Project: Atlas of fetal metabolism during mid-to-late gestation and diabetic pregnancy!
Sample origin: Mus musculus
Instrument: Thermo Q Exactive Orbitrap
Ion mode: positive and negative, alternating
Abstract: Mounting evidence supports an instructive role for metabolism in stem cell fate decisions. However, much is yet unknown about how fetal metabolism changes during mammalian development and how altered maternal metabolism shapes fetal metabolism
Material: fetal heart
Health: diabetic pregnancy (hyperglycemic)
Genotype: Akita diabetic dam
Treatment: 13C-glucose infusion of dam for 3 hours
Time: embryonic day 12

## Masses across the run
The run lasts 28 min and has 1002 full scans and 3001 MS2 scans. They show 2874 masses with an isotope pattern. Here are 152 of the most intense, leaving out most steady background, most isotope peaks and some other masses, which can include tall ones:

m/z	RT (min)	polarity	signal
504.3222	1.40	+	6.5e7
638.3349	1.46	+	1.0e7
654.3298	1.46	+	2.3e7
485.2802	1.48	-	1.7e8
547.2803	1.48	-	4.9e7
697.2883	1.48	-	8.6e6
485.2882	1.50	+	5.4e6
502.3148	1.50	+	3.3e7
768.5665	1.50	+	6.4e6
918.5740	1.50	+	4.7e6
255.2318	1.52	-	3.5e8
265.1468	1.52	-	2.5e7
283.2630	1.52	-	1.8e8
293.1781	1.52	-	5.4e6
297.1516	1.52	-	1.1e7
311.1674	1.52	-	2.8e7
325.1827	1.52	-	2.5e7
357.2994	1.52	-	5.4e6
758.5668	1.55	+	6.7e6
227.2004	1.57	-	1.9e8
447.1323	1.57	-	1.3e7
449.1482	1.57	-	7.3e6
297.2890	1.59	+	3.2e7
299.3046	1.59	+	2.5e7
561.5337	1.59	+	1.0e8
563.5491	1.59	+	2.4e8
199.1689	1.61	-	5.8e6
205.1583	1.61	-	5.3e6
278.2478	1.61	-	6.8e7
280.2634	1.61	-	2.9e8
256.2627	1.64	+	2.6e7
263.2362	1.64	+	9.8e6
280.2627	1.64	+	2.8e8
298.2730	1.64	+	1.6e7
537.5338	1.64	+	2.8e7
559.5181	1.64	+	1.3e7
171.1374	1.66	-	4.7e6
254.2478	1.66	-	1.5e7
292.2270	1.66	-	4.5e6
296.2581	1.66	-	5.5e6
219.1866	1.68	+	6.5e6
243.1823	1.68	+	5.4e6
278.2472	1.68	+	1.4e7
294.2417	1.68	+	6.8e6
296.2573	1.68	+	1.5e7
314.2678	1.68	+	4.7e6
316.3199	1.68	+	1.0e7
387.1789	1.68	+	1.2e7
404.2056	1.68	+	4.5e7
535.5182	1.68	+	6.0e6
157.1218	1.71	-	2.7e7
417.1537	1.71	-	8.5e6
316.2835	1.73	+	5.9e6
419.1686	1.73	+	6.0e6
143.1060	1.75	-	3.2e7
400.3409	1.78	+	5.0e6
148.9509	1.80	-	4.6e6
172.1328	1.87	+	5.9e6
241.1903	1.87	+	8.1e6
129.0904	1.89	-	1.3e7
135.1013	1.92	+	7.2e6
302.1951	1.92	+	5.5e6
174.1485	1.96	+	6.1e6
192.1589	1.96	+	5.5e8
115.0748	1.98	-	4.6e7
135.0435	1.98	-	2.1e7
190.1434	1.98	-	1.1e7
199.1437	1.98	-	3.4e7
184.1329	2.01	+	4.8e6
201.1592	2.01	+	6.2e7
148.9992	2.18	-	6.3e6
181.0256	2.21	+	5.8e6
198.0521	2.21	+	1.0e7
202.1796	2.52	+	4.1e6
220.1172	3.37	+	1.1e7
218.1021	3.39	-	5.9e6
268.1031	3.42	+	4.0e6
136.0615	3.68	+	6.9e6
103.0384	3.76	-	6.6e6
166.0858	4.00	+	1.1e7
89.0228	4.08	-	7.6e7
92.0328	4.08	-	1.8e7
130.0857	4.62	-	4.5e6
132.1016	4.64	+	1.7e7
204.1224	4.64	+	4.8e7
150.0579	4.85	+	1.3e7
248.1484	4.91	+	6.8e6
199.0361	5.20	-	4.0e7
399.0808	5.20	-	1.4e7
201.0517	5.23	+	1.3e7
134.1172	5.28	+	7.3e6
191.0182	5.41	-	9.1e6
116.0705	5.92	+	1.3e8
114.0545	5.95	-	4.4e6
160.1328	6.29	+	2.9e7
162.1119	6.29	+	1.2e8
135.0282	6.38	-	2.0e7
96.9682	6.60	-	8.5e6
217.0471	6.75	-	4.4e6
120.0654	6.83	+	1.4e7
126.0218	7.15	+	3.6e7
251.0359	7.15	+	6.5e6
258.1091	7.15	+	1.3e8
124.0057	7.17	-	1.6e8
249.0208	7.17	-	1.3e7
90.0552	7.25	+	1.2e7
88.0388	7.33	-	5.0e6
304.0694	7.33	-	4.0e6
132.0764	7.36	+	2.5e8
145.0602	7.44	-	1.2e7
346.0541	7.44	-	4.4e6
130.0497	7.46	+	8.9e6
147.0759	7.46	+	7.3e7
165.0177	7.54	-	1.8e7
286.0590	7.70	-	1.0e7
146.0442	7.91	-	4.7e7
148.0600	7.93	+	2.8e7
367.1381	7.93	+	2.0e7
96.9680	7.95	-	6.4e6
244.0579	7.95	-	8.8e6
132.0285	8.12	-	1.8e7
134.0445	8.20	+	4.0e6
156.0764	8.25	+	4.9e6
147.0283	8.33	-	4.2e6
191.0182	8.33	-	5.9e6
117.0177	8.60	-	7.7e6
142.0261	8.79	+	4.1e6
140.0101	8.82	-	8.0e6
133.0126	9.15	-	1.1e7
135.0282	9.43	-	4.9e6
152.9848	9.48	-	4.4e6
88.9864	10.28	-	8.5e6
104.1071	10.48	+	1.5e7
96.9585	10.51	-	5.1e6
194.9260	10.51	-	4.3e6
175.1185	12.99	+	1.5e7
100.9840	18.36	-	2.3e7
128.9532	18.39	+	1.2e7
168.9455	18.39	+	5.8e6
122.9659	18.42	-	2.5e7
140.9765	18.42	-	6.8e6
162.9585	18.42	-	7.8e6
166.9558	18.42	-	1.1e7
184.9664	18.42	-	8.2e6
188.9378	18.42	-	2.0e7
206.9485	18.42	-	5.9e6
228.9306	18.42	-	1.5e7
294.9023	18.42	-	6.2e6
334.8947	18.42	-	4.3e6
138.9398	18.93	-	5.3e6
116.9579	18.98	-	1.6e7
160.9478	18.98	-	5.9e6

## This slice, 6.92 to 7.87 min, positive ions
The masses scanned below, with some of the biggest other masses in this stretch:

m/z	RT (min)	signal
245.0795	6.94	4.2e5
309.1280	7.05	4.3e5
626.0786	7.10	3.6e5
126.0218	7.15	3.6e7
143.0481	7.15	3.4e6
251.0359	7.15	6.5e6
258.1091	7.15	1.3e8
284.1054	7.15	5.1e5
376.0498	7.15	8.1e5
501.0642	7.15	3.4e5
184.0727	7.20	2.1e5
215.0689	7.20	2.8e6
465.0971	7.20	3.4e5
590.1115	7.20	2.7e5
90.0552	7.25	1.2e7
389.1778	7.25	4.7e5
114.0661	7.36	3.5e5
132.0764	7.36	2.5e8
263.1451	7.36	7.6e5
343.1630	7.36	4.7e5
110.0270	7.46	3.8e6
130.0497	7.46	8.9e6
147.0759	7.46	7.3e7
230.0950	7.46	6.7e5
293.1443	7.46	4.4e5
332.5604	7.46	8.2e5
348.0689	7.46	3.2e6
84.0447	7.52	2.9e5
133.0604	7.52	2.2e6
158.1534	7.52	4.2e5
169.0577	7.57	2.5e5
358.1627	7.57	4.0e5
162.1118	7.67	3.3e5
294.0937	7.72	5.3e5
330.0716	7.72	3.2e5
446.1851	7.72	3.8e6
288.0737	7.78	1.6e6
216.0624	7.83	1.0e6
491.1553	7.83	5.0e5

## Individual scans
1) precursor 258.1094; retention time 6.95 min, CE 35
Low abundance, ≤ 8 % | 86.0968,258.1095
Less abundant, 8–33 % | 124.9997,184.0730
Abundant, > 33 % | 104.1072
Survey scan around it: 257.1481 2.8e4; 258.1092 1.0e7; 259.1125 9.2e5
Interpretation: C8H20NO6P, seen as [M+H]+. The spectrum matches Glycero-3-phosphocholine, C[N+](C)(C)CCOP(=O)([O-])OCC(O)CO (MSI level 2).
Assigned peaks:
  86.0968: C5H12N+ loss of C3H9O6P
  104.1072: C5H14NO+ loss of C3H7O5P
  124.9997: C2H6O4P+ loss of C6H15NO2
  184.0730: C5H15NO4P+ loss of C3H6O2
  258.1095: C8H21NO6P+ (precursor)

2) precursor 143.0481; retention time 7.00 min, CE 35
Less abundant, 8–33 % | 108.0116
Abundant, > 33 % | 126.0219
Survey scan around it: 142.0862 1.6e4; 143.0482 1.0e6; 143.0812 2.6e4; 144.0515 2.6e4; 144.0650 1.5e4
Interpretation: Likely Taurine, NCCS(=O)(=O)O (C2H7NO3S, [M+NH4]+). (p = 0.78).
Assigned peaks:
  108.0116: C2H6NO2S+ loss of H2O + NH3
  126.0219: C2H8NO3S+ loss of NH3
Ranked candidates for C2H7NO3S [M+NH4]+:
  Taurine, NCCS(=O)(=O)O, p=0.78
  something else, p=0.22

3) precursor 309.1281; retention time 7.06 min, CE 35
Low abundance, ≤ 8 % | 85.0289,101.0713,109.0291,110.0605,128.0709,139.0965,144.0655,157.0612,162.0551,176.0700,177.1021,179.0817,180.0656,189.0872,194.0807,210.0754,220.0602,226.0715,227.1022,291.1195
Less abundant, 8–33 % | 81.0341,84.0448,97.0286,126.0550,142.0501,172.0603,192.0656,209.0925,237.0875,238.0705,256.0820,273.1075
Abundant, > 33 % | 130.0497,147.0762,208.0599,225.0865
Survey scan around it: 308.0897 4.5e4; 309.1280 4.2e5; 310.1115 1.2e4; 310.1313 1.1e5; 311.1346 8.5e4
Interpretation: Likely formula C11H20N2O8 ([M+H]+, ion C11H21N2O8+). (p = 0.97).
Assigned peaks:
  81.0341: C5H5O+
  84.0448: C4H6NO+
  85.0289: C4H5O2+
  97.0286: C5H5O2+
  101.0713: C4H9N2O+
  126.0550: C6H8NO2+ loss of C5H13NO6
  128.0709: C6H10NO2+ loss of C5H11NO6
  130.0497: C5H8NO3+ loss of C6H13NO5
  142.0501: C6H8NO3+ loss of C5H13NO5
  147.0762: C5H11N2O3+ loss of C6H10O5
  157.0612: C6H9N2O3+ loss of C5H12O5
  162.0551: C9H8NO2+
  172.0603: C7H10NO4+ loss of C4H11NO4
  176.0700: C10H10NO2+
  179.0817: C9H11N2O2+
  180.0656: C9H10NO3+
  192.0656: C10H10NO3+
  194.0807: C10H12NO3+
  208.0599: C10H10NO4+
  209.0925: C10H13N2O3+
  220.0602: C11H10NO4+
  225.0865: C10H13N2O4+
  226.0715: C10H12NO5+
  227.1022: C10H15N2O4+
  237.0875: C11H13N2O4+
  238.0705: C11H12NO5+
  256.0820: C11H14NO6+ loss of 2 H2O + NH3
  273.1075: C11H17N2O6+ loss of 2 H2O
  291.1195: C11H19N2O7+ loss of H2O
Ranked candidates for C11H20N2O8 [M+H]+:
  NC(=O)CCC(NCC(=O)C(O)C(O)C(O)CO)C(=O)O, p=0.45
  NC(=O)CCC(NC(C=O)C(O)C(O)C(O)CO)C(=O)O (in silico), p=0.03
  something else, p=0.52

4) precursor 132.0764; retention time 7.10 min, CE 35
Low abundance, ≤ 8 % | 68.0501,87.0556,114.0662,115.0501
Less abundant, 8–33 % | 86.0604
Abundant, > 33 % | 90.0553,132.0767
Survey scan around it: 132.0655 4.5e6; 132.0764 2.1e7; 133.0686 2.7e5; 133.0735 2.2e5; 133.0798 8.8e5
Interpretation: Putatively Creatine (C4H9N3O2, [M+H]+): CN(CC(=O)O)C(=N)N.
Assigned peaks:
  87.0556: C3H7N2O+ loss of CH3NO
  90.0553: C3H8NO2+ loss of CH2N2
  114.0662: C4H8N3O+ loss of H2O
  115.0501: C4H7N2O2+ loss of NH3
  132.0767: C4H10N3O2+ (precursor)

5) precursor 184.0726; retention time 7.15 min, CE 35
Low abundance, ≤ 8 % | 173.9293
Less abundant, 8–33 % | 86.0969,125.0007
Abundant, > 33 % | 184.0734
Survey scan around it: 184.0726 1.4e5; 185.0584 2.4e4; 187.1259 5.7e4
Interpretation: This mass peaks at the same time as that of scan 1, whose fragments include this mass, so it may be a piece broken off in the ion source. Going by this scan only: Composition C5H15NO4P+; not identified further. (p = 0.96).
Assigned peaks:
  86.0969: C5H12N+ loss of H3PO4
  125.0007: C2H6O4P+ loss of C3H9N
  184.0734: C5H15NO4P+ (precursor)

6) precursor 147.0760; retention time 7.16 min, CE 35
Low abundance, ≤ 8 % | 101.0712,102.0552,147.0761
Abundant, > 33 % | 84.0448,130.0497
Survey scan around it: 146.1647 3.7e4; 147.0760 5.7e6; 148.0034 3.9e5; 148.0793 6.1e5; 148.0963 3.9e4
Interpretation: Level 2: Glutamine | C5H10N2O3 | [M+H]+ | NC(=O)CCC(N)C(=O)O.
Assigned peaks:
  84.0448: C4H6NO+ loss of CH5NO2
  101.0712: C4H9N2O+ loss of CH2O2
  102.0552: C4H8NO2+ loss of CH3NO
  130.0497: C5H8NO3+ loss of NH3
  147.0761: C5H11N2O3+ (precursor)

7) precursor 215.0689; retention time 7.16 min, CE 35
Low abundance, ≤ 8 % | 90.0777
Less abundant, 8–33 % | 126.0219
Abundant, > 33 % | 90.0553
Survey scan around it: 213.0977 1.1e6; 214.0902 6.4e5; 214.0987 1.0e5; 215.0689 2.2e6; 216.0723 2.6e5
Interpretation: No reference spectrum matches. Tentative formulas, best first: C5H15N2O5S+, score 0.25. Small ions: 90.0553 C3H8NO2+.

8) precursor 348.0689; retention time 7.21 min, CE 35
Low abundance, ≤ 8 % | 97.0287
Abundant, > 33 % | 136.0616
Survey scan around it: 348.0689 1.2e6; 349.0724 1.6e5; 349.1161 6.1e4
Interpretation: Likely adenosine 5'-monophosphate, Nc1ncnc2c1ncn2C1OC(COP(=O)(O)O)C(O)C1O (C10H14N5O7P, [M+H]+). (p = 0.78).
Assigned peaks:
  97.0287: C5H5O2+
Ranked candidates for C10H14N5O7P [M+H]+:
  adenosine 5'-monophosphate, Nc1ncnc2c1ncn2C1OC(COP(=O)(O)O)C(O)C1O, p=0.78
  2'-Adenylic acid, Nc1ncnc2c1ncn2C1OC(CO)C(O)C1OP(=O)(O)O, p=0.04
  something else, p=0.18

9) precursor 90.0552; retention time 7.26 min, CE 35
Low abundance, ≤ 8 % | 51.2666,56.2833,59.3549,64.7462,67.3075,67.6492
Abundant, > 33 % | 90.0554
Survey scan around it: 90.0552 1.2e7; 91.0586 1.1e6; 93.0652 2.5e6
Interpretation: Composition C3H8NO2+; not identified further. This scan alone may not settle the call.

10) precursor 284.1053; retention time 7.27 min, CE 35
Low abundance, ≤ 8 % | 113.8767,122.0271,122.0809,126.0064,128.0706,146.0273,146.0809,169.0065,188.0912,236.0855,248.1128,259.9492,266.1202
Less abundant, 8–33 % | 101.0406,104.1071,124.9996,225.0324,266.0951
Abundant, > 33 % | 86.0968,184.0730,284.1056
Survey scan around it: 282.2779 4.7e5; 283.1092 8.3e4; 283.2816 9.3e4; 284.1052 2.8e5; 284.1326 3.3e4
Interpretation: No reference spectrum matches. Formula: undetermined. Neutral losses: H2O to 266.0951, C3H9N to 225.0324. Small ions: 146.0809 C6H12NO3+, 104.1071 C5H14NO+, 86.0968 C5H12N+.

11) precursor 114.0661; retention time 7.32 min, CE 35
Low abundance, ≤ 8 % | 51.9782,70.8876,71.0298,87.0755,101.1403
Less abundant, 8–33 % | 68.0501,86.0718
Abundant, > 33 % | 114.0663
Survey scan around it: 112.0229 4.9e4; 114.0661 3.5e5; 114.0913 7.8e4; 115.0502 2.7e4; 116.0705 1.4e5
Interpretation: Likely formula C4H7N3O ([M+H]+, ion C4H8N3O+).

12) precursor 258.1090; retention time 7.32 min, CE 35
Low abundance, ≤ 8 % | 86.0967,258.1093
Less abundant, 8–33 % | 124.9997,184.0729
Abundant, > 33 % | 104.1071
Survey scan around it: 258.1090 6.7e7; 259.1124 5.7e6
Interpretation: Level 2: Glycero-3-phosphocholine | C8H20NO6P | [M+H]+ | C[N+](C)(C)CCOP(=O)([O-])OCC(O)CO.
Assigned peaks:
  86.0967: C5H12N+ loss of C3H9O6P
  104.1071: C5H14NO+ loss of C3H7O5P
  124.9997: C2H6O4P+ loss of C6H15NO2
  184.0729: C5H15NO4P+ loss of C3H6O2
  258.1093: C8H21NO6P+ (precursor)

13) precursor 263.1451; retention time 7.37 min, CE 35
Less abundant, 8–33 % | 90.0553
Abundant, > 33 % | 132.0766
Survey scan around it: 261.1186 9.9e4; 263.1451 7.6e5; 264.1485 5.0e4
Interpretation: This mass peaks at the same time as that of scan 4, and the two masses fit one molecule, C4H9N3O2, as [M+H]+ there and [2M+H]+ here. That would make the ion C8H19N6O4+.
Assigned peaks:
  90.0553: C3H8NO2+ loss of C5H11N5O2
  132.0766: C4H10N3O2+ loss of C4H9N3O2

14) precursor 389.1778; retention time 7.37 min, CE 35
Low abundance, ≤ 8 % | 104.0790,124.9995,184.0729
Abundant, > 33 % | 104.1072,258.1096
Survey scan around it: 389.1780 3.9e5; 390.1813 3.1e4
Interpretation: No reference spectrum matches. Tentative formulas, best first: C17H26N4NaO5+, score 0.08. Small ions: 104.1072 C5H14NO+.

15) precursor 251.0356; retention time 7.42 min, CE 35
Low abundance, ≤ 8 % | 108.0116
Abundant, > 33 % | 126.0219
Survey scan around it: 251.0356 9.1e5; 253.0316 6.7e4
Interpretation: This mass peaks at the same time as that of scan 2, and the two masses fit one molecule, C2H7NO3S, as [M+NH4]+ there and [2M+H]+ here. So this ion is probably C4H15N2O6S2+.
Assigned peaks:
  108.0116: C2H6NO2S+
  126.0219: C2H8NO3S+ loss of C2H7NO3S

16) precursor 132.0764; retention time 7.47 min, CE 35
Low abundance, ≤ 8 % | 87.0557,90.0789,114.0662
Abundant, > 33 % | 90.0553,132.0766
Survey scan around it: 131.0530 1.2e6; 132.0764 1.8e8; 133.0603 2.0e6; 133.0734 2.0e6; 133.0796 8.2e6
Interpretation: Composition C4H10N3O2+; not identified further. (p = 1.00).
Assigned peaks:
  90.0553: C3H8NO2+ loss of CH2N2
  132.0766: C4H10N3O2+ (precursor)

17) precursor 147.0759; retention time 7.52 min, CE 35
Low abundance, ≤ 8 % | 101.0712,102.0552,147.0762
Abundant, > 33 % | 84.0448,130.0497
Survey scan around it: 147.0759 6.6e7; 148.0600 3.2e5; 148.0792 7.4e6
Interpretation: [M+H]+, C5H10N2O3, NC(=O)CCC(N)C(=O)O, Glutamine [level 2].
Assigned peaks:
  84.0448: C4H6NO+ loss of CH5NO2
  101.0712: C4H9N2O+ loss of CH2O2
  102.0552: C4H8NO2+ loss of CH3NO
  130.0497: C5H8NO3+ loss of NH3
  147.0762: C5H11N2O3+ (precursor)

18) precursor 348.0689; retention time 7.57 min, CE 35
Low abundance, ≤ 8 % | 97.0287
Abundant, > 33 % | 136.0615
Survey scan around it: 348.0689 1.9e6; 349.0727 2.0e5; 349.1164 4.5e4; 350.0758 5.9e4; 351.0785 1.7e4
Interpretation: Likely formula C10H14N5O7P ([M+H]+, ion C10H15N5O7P+). (p = 0.77).
Assigned peaks:
  97.0287: C5H5O2+
Ranked candidates for C10H14N5O7P [M+H]+:
  adenosine 5'-monophosphate, Nc1ncnc2c1ncn2C1OC(COP(=O)(O)O)C(O)C1O, p=0.44
  2'-Adenylic acid, Nc1ncnc2c1ncn2C1OC(CO)C(O)C1OP(=O)(O)O, p=0.08
  something else, p=0.48

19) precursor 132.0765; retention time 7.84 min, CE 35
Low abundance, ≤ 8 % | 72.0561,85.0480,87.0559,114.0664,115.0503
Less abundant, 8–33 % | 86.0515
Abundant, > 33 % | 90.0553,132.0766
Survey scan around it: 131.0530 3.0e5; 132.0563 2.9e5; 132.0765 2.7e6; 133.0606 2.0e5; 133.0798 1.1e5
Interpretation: Level 2: Creatine | C4H9N3O2 | [M+H]+ | CN(CC(=O)O)C(=N)N.
Assigned peaks:
  90.0553: C3H8NO2+ loss of CH2N2
  114.0664: C4H8N3O+ loss of H2O
  115.0503: C4H7N2O2+ loss of NH3
  132.0766: C4H10N3O2+ (precursor)

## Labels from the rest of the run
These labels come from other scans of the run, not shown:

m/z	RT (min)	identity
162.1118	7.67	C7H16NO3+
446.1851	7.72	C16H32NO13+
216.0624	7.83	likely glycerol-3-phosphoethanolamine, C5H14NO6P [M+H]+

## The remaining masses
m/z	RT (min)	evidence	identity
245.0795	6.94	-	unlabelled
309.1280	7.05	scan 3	probably C11H20N2O8 [M+H]+
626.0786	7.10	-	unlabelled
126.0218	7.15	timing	probably [M+H]+ of the molecule that gives 143.0481 (likely Taurine)
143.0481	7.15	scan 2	likely Taurine, C2H7NO3S [M+NH4]+
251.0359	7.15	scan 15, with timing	probably [2M+H]+ of the molecule that gives 143.0481 (likely Taurine)
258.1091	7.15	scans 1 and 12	putatively Glycero-3-phosphocholine, C8H20NO6P [M+H]+
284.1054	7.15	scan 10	unlabelled
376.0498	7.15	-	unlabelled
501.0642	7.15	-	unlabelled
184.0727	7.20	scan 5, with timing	C5H15NO4P+, probably an in-source fragment of the molecule that gives 258.1091 (putatively Glycero-3-phosphocholine)
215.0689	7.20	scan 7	unlabelled
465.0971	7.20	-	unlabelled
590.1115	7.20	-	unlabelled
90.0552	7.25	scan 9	probably C3H8NO2+
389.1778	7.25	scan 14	unlabelled
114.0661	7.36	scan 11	probably C4H7N3O [M+H]+
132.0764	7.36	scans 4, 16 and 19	putatively Creatine, C4H9N3O2 [M+H]+
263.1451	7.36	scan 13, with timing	probably [2M+H]+ of the molecule that gives 132.0764 (putatively Creatine)
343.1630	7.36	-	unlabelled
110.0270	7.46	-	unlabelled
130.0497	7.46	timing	probably [M+H-NH3]+ of the molecule that gives 147.0759 (putatively Glutamine)
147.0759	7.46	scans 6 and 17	putatively Glutamine, C5H10N2O3 [M+H]+
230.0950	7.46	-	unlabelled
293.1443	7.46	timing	probably [2M+H]+ of the molecule that gives 147.0759 (putatively Glutamine)
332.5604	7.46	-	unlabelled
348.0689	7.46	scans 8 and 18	likely adenosine 5'-monophosphate, C10H14N5O7P [M+H]+
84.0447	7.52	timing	probably an in-source fragment of the molecule that gives 147.0759 (putatively Glutamine)
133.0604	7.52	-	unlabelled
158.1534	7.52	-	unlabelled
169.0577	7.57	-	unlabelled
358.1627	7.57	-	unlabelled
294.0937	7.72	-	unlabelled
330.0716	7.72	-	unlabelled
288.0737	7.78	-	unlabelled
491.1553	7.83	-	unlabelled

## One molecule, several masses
- At 7.15 min, 2 masses probably come from one molecule, putatively Glycero-3-phosphocholine (C8H20NO6P): 258.1091 [M+H]+ and 184.0727 fragment.
- At 7.15 min, 3 masses probably come from one molecule, likely Taurine (C2H7NO3S): 143.0481 [M+NH4]+, 126.0218 [M+H]+ and 251.0359 [2M+H]+.
- At 7.36 min, 2 masses probably come from one molecule, putatively Creatine (C4H9N3O2): 132.0764 [M+H]+ and 263.1451 [2M+H]+.
- At 7.46 min, 4 masses probably come from one molecule, putatively Glutamine (C5H10N2O3): 147.0759 [M+H]+, 293.1443 [2M+H]+, 130.0497 [M+H-NH3]+ and 84.0447 fragment.